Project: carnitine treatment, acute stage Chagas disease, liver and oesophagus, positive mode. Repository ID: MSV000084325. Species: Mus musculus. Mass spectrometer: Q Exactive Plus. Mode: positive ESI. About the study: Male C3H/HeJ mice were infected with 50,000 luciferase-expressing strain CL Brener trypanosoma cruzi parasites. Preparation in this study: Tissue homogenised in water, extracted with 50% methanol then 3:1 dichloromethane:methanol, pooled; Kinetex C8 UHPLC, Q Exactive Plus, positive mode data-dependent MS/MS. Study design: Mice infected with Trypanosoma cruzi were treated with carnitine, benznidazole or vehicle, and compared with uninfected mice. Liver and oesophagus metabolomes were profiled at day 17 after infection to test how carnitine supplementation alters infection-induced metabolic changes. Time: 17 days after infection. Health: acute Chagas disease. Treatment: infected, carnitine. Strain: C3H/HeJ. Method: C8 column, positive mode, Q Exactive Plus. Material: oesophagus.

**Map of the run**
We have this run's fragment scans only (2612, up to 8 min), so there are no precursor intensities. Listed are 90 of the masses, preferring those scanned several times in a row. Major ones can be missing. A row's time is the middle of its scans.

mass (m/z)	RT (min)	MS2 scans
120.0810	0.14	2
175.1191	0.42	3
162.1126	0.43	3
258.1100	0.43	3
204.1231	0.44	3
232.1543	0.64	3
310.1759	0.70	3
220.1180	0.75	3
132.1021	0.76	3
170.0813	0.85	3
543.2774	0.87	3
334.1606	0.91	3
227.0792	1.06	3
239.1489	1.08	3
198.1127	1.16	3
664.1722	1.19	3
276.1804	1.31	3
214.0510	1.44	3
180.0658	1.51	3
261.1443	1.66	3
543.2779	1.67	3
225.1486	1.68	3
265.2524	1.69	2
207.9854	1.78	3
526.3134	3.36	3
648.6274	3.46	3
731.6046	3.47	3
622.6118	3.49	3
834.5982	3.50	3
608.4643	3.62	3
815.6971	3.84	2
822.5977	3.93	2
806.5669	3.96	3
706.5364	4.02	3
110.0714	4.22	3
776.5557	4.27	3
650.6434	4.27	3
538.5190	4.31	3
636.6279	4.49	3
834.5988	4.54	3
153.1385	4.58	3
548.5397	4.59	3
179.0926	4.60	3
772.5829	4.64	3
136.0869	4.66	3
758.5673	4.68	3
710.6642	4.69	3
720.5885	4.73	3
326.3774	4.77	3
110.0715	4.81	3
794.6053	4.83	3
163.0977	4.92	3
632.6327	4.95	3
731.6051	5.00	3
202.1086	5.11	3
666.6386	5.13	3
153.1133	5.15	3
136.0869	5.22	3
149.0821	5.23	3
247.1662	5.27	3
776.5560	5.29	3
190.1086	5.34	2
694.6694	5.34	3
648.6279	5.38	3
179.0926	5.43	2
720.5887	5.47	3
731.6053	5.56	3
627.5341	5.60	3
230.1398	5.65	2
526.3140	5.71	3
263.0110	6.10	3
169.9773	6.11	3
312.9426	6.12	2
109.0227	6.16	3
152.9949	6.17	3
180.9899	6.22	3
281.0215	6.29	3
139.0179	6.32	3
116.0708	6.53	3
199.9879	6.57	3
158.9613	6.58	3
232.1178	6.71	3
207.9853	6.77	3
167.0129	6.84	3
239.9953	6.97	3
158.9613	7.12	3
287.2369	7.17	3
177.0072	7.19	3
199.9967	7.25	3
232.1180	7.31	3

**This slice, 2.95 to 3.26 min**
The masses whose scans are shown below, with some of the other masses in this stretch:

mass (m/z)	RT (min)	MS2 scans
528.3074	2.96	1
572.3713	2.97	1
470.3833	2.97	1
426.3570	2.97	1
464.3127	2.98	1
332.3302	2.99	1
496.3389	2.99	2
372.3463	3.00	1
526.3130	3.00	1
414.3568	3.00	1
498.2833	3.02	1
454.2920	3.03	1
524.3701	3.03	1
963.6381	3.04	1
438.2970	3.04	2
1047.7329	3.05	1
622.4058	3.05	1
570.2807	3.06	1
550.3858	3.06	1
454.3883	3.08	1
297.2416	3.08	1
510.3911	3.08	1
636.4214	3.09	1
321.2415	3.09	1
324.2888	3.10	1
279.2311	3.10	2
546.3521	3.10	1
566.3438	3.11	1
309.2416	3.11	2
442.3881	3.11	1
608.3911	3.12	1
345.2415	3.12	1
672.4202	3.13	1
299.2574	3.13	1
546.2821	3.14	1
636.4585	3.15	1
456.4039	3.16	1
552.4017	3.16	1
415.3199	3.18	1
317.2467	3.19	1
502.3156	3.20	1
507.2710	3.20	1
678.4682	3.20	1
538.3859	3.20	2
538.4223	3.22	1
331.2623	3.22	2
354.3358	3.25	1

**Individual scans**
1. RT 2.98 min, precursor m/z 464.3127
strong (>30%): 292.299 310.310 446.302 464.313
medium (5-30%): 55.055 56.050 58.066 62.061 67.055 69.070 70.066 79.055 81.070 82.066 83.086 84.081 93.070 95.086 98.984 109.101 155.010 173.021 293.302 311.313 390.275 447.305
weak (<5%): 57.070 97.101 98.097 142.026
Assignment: Composition C23H47NO6P+; not identified further. Likely class: Glycerophospholipids.
Assigned peaks: m/z 55.055 C4H7+; m/z 56.050 C3H6N+; m/z 57.070 C4H9+; m/z 58.066 C3H8N+; m/z 62.061 C2H8NO+; m/z 67.055 C5H7+; m/z 69.070 C5H9+; m/z 70.066 C4H8N+; m/z 79.055 C6H7+; m/z 81.070 C6H9+; m/z 82.066 C5H8N+; m/z 83.086 C6H11+; m/z 84.081 C5H10N+; m/z 93.070 C7H9+; m/z 95.086 C7H11+; m/z 97.101 C7H13+; m/z 98.097 C6H12N+; m/z 98.984 H4O4P+; m/z 109.101 C8H13+; m/z 142.026 C2H9NO4P+; m/z 155.010 C3H8O5P+; m/z 173.021 C3H10O6P+; m/z 292.299 C20H38N+; m/z 310.310 C20H40NO+; m/z 390.275 C20H41NO4P+; m/z 446.302 C23H45NO5P+; m/z 464.313 C23H47NO6P+ (precursor)

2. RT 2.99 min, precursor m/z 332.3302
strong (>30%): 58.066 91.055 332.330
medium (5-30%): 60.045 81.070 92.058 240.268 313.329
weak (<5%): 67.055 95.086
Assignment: [M]+ of C23H42N: Benzyl-dimethyl-tetradecylammonium, CCCCCCCCCCCCCC[N+](C)(C)Cc1ccccc1, or an isomer much like it. Likely class: Benzene and substituted derivatives.
Possible structures for C23H42N [M]+ (probability): Benzyl-dimethyl-tetradecylammonium, CCCCCCCCCCCCCC[N+](C)(C)Cc1ccccc1 0.47; none of these 0.53
Assigned peaks: m/z 58.066 C3H8N+; m/z 67.055 C5H7+; m/z 81.070 C6H9+; m/z 91.055 C7H7+; m/z 95.086 C7H11+; m/z 240.268 C16H34N+; m/z 332.330 C23H42N+ (precursor)

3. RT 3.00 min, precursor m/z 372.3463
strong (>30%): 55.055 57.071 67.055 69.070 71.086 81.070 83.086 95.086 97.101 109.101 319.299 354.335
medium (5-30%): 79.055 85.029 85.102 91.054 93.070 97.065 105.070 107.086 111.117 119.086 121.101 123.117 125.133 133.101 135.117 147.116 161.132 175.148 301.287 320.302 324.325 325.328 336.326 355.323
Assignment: Composition C22H46NO3+; not identified further.
Assigned peaks: m/z 55.055 C4H7+; m/z 57.071 C4H9+; m/z 67.055 C5H7+; m/z 69.070 C5H9+; m/z 71.086 C5H11+; m/z 79.055 C6H7+; m/z 81.070 C6H9+; m/z 83.086 C6H11+; m/z 85.029 C4H5O2+; m/z 85.102 C6H13+; m/z 91.054 C7H7+; m/z 93.070 C7H9+; m/z 95.086 C7H11+; m/z 97.065 C6H9O+; m/z 97.101 C7H13+; m/z 105.070 C8H9+; m/z 107.086 C8H11+; m/z 109.101 C8H13+; m/z 111.117 C8H15+; m/z 119.086 C9H11+; m/z 121.101 C9H13+; m/z 123.117 C9H15+; m/z 125.133 C9H17+; m/z 133.101 C10H13+; m/z 135.117 C10H15+; m/z 147.116 C11H15+; m/z 161.132 C12H17+; m/z 175.148 C13H19+; m/z 319.299 C22H39O+; m/z 336.326 C22H42NO+; m/z 355.323 C22H43O3+

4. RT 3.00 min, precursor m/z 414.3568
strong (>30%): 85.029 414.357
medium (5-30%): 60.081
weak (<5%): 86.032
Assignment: [M+H]+ of CAR 17:0, C24H47NO4 (rule-based lipid annotation). Branching and the place of the chain on the backbone are not determined.
Assigned peaks: m/z 60.081 C3H10N+; m/z 85.029 C4H5O2+; m/z 414.357 C24H48NO4+ (precursor)

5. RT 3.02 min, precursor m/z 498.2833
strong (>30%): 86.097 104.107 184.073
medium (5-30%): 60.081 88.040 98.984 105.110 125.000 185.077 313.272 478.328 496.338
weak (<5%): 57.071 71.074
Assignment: A weak lead: LPS 16:0, C22H44NO9P, [M+H]+. A better scan would help confirm this.
Assigned peaks: m/z 57.071 C4H9+; m/z 60.081 C3H10N+; m/z 86.097 C5H12N+; m/z 88.040 C3H6NO2+; m/z 98.984 H4O4P+; m/z 104.107 C5H14NO+; m/z 125.000 C2H6O4P+; m/z 184.073 C5H15NO4P+

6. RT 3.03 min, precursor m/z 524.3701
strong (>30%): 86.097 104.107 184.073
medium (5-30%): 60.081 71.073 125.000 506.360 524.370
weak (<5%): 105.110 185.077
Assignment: LPC 18:0, C26H54NO7P, [M+H]+; lysophosphatidylcholine by its class-specific fragments.
Assigned peaks: m/z 60.081 C3H10N+; m/z 86.097 C5H12N+; m/z 104.107 C5H14NO+; m/z 125.000 C2H6O4P+; m/z 184.073 C5H15NO4P+; m/z 506.360 C26H53NO6P+; m/z 524.370 C26H55NO7P+ (precursor)

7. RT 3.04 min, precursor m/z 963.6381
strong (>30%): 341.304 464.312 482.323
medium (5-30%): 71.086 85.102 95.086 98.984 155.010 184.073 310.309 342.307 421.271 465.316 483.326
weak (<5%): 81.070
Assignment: Composition C46H97N2O14P2+; not identified further. Likely class: Glycerophospholipids.
Assigned peaks: m/z 71.086 C5H11+; m/z 81.070 C6H9+; m/z 85.102 C6H13+; m/z 95.086 C7H11+; m/z 98.984 H4O4P+; m/z 155.010 C3H8O5P+; m/z 184.073 C5H15NO4P+; m/z 310.309 C20H40NO+; m/z 341.304 C21H41O3+; m/z 464.312 C23H47NO6P+

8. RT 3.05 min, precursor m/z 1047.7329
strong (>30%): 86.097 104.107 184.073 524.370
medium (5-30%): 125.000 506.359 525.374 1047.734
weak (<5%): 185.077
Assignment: Elutes with scan 6, and together they fit one molecule, C26H54NO7P, as [M+H]+ there and [2M+H]+ here. The ion is then C52H109N2O14P2+.
Assigned peaks: m/z 86.097 C5H12N+; m/z 104.107 C5H14NO+; m/z 125.000 C2H6O4P+; m/z 184.073 C5H15NO4P+; m/z 506.359 C26H53NO6P+; m/z 1047.734 C52H109N2O14P2+ (precursor)

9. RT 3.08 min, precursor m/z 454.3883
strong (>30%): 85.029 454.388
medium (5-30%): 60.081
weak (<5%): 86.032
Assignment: CAR 20:1, C27H51NO4, [M+H]+; acylcarnitine by its class-specific fragments. The chain is known only by its carbons and double bonds.
Assigned peaks: m/z 60.081 C3H10N+; m/z 85.029 C4H5O2+; m/z 454.388 C27H52NO4+ (precursor)

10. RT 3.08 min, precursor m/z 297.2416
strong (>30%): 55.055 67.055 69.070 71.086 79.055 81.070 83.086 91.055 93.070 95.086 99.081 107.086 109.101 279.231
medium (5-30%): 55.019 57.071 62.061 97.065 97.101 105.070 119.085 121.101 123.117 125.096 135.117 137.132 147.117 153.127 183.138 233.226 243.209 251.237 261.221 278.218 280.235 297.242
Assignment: Composition C18H33O3+; not identified further.
Assigned peaks: m/z 55.019 C3H3O+; m/z 55.055 C4H7+; m/z 57.071 C4H9+; m/z 67.055 C5H7+; m/z 69.070 C5H9+; m/z 71.086 C5H11+; m/z 79.055 C6H7+; m/z 81.070 C6H9+; m/z 83.086 C6H11+; m/z 91.055 C7H7+; m/z 93.070 C7H9+; m/z 95.086 C7H11+; m/z 97.065 C6H9O+; m/z 97.101 C7H13+; m/z 99.081 C6H11O+; m/z 105.070 C8H9+; m/z 107.086 C8H11+; m/z 109.101 C8H13+; m/z 119.085 C9H11+; m/z 121.101 C9H13+; m/z 123.117 C9H15+; m/z 125.096 C8H13O+; m/z 135.117 C10H15+; m/z 137.132 C10H17+; m/z 147.117 C11H15+; m/z 153.127 C10H17O+; m/z 183.138 C11H19O2+; m/z 233.226 C17H29+; m/z 251.237 C17H31O+; m/z 261.221 C18H29O+; m/z 279.231 C18H31O2+; m/z 297.242 C18H33O3+ (precursor)

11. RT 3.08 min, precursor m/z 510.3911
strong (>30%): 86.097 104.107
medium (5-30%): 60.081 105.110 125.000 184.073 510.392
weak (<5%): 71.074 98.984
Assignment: Likely formula C26H56NO6P ([M+H]+, ion C26H57NO6P+). Likely class: Glycerophospholipids.
Assigned peaks: m/z 60.081 C3H10N+; m/z 86.097 C5H12N+; m/z 98.984 H4O4P+; m/z 104.107 C5H14NO+; m/z 125.000 C2H6O4P+; m/z 184.073 C5H15NO4P+; m/z 510.392 C26H57NO6P+ (precursor)

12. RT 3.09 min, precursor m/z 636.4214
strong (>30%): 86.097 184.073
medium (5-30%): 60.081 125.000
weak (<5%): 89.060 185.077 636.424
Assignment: Composition C32H63NO9P+; not identified further.
Assigned peaks: m/z 60.081 C3H10N+; m/z 86.097 C5H12N+; m/z 125.000 C2H6O4P+; m/z 184.073 C5H15NO4P+; m/z 636.424 C32H63NO9P+ (precursor)

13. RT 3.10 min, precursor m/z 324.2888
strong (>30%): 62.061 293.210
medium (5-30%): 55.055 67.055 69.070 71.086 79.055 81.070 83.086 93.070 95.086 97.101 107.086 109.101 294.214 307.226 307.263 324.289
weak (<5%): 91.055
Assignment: Lipid: NAE 18:2 (C20H37NO2, [M+H]+). The chain is known only by its carbons and double bonds.
Assigned peaks: m/z 55.055 C4H7+; m/z 62.061 C2H8NO+; m/z 67.055 C5H7+; m/z 69.070 C5H9+; m/z 71.086 C5H11+; m/z 79.055 C6H7+; m/z 81.070 C6H9+; m/z 83.086 C6H11+; m/z 91.055 C7H7+; m/z 93.070 C7H9+; m/z 95.086 C7H11+; m/z 97.101 C7H13+; m/z 107.086 C8H11+; m/z 109.101 C8H13+; m/z 307.263 C20H35O2+; m/z 324.289 C20H38NO2+ (precursor)

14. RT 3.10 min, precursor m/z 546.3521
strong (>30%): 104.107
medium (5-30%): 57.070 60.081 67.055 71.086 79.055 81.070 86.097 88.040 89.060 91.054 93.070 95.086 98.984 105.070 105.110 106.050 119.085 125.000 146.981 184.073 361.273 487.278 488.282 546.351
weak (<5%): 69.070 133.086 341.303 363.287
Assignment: Appears at about the same time as scan 6, and the two masses fit one molecule, C26H54NO7P, as [M+H]+ there and [M+Na]+ here. Lipid LPC 18:0 (C26H54NO7P, [M+Na]+); chains and positions are not fixed.
Assigned peaks: m/z 57.070 C4H9+; m/z 60.081 C3H10N+; m/z 67.055 C5H7+; m/z 69.070 C5H9+; m/z 71.086 C5H11+; m/z 79.055 C6H7+; m/z 81.070 C6H9+; m/z 86.097 C5H12N+; m/z 88.040 C3H6NO2+; m/z 91.054 C7H7+; m/z 93.070 C7H9+; m/z 95.086 C7H11+; m/z 104.107 C5H14NO+; m/z 105.070 C8H9+; m/z 106.050 C3H8NO3+; m/z 119.085 C9H11+; m/z 146.981 C2H5NaO4P+; m/z 363.287 C21H40NaO3+; m/z 487.278 C23H45NaO7P+; m/z 546.351 C26H54NNaO7P+ (precursor)

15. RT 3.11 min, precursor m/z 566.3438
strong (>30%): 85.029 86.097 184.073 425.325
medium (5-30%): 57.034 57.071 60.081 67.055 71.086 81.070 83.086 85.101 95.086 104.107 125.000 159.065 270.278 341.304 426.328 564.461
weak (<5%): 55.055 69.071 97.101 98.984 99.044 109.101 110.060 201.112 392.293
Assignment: Composition C27H53NO9P+; not identified further.
Assigned peaks: m/z 55.055 C4H7+; m/z 57.034 C3H5O+; m/z 57.071 C4H9+; m/z 60.081 C3H10N+; m/z 67.055 C5H7+; m/z 69.071 C5H9+; m/z 71.086 C5H11+; m/z 81.070 C6H9+; m/z 83.086 C6H11+; m/z 85.029 C4H5O2+; m/z 85.101 C6H13+; m/z 86.097 C5H12N+; m/z 95.086 C7H11+; m/z 97.101 C7H13+; m/z 98.984 H4O4P+; m/z 99.044 C5H7O2+; m/z 104.107 C5H14NO+; m/z 109.101 C8H13+; m/z 110.060 C6H8NO+; m/z 125.000 C2H6O4P+; m/z 159.065 C7H11O4+; m/z 184.073 C5H15NO4P+; m/z 201.112 C10H17O4+; m/z 270.278 C17H36NO+; m/z 341.304 C21H41O3+; m/z 392.293 C20H43NO4P+; m/z 425.325 C25H45O5+

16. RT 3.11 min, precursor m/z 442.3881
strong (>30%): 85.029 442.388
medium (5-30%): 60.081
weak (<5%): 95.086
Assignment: acylcarnitine; CAR 19:0; C26H51NO4; [M+H]+.
Assigned peaks: m/z 60.081 C3H10N+; m/z 85.029 C4H5O2+; m/z 95.086 C7H11+; m/z 442.388 C26H52NO4+ (precursor)

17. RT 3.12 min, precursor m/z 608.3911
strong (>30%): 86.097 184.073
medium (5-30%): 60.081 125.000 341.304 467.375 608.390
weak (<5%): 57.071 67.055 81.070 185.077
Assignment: Composition C30H59NO9P+; not identified further.
Assigned peaks: m/z 57.071 C4H9+; m/z 60.081 C3H10N+; m/z 67.055 C5H7+; m/z 81.070 C6H9+; m/z 86.097 C5H12N+; m/z 125.000 C2H6O4P+; m/z 184.073 C5H15NO4P+; m/z 341.304 C21H41O3+; m/z 467.375 C28H51O5+; m/z 608.390 C30H59NO9P+ (precursor)

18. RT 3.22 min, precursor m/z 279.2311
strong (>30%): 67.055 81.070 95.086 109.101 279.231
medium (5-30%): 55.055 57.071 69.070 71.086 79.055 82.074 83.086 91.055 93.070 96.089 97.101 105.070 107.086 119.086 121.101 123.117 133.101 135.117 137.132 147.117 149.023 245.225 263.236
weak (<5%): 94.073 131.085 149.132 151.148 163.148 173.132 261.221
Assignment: Composition C18H31O2+; not identified further. Likely class: Fatty Acyls.
Assigned peaks: m/z 55.055 C4H7+; m/z 57.071 C4H9+; m/z 67.055 C5H7+; m/z 69.070 C5H9+; m/z 71.086 C5H11+; m/z 79.055 C6H7+; m/z 81.070 C6H9+; m/z 83.086 C6H11+; m/z 91.055 C7H7+; m/z 93.070 C7H9+; m/z 95.086 C7H11+; m/z 97.101 C7H13+; m/z 105.070 C8H9+; m/z 107.086 C8H11+; m/z 109.101 C8H13+; m/z 119.086 C9H11+; m/z 121.101 C9H13+; m/z 123.117 C9H15+; m/z 131.085 C10H11+; m/z 133.101 C10H13+; m/z 135.117 C10H15+; m/z 137.132 C10H17+; m/z 147.117 C11H15+; m/z 149.132 C11H17+; m/z 151.148 C11H19+; m/z 163.148 C12H19+; m/z 261.221 C18H29O+; m/z 279.231 C18H31O2+ (precursor)

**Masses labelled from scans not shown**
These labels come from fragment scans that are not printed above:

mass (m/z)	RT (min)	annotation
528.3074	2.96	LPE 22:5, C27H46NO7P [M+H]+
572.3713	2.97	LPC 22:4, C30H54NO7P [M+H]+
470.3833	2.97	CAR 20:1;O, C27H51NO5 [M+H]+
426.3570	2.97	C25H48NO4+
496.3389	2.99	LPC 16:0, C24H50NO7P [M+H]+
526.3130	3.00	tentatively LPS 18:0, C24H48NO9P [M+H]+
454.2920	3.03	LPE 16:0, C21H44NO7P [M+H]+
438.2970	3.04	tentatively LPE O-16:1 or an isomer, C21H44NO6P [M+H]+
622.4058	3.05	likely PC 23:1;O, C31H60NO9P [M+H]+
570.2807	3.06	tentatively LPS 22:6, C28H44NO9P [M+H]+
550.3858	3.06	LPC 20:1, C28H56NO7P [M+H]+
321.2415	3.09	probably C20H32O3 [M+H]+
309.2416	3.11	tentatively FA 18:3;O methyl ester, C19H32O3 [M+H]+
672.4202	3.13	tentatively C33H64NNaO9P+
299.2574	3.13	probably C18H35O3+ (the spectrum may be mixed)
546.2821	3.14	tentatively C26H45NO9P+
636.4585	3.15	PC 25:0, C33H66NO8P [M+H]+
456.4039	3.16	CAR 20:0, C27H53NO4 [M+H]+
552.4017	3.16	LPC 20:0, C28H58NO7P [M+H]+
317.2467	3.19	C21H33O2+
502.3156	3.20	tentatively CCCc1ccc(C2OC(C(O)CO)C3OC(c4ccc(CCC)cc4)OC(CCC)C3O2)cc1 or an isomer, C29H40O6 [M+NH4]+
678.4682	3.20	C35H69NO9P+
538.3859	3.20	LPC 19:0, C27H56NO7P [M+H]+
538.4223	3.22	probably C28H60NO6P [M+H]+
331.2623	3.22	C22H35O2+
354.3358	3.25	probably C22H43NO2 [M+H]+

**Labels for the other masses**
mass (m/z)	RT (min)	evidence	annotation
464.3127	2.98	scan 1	C23H47NO6P+
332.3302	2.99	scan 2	Benzyl-dimethyl-tetradecylammonium or an isomer, C23H42N [M]+, usually a lab contaminant
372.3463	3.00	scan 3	C22H46NO3+
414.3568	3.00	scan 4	CAR 17:0, C24H47NO4 [M+H]+
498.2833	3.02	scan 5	tentatively LPS 16:0, C22H44NO9P [M+H]+
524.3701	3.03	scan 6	LPC 18:0, C26H54NO7P [M+H]+
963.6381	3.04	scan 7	C46H97N2O14P2+
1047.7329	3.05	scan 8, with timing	probably [2M+H]+ of the molecule that gives 524.3701 (LPC 18:0)
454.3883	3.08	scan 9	CAR 20:1, C27H51NO4 [M+H]+
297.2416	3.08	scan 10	C18H33O3+
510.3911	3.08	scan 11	probably C26H56NO6P [M+H]+
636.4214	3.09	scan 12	C32H63NO9P+
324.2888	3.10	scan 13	NAE 18:2, C20H37NO2 [M+H]+
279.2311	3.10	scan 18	C18H31O2+
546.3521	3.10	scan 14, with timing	probably [M+Na]+ of the molecule that gives 524.3701 (LPC 18:0)
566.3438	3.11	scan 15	C27H53NO9P+
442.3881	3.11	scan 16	CAR 19:0, C26H51NO4 [M+H]+
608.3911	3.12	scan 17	C30H59NO9P+
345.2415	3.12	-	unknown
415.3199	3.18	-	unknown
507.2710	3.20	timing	probably [M+Na]+ of the molecule that gives 502.3156 (C29H40O6)

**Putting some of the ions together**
- At 3.03 min, 3 masses probably come from one molecule, LPC 18:0 (C26H54NO7P): 524.3701 [M+H]+, 546.3521 [M+Na]+ and 1047.7329 [2M+H]+.
- At 3.20 min, 2 masses probably come from one molecule, tentatively CCCc1ccc(C2OC(C(O)CO)C3OC(c4ccc(CCC)cc4)OC(CCC)C3O2)cc1 or an isomer (C29H40O6): 502.3156 [M+NH4]+ and 507.2710 [M+Na]+.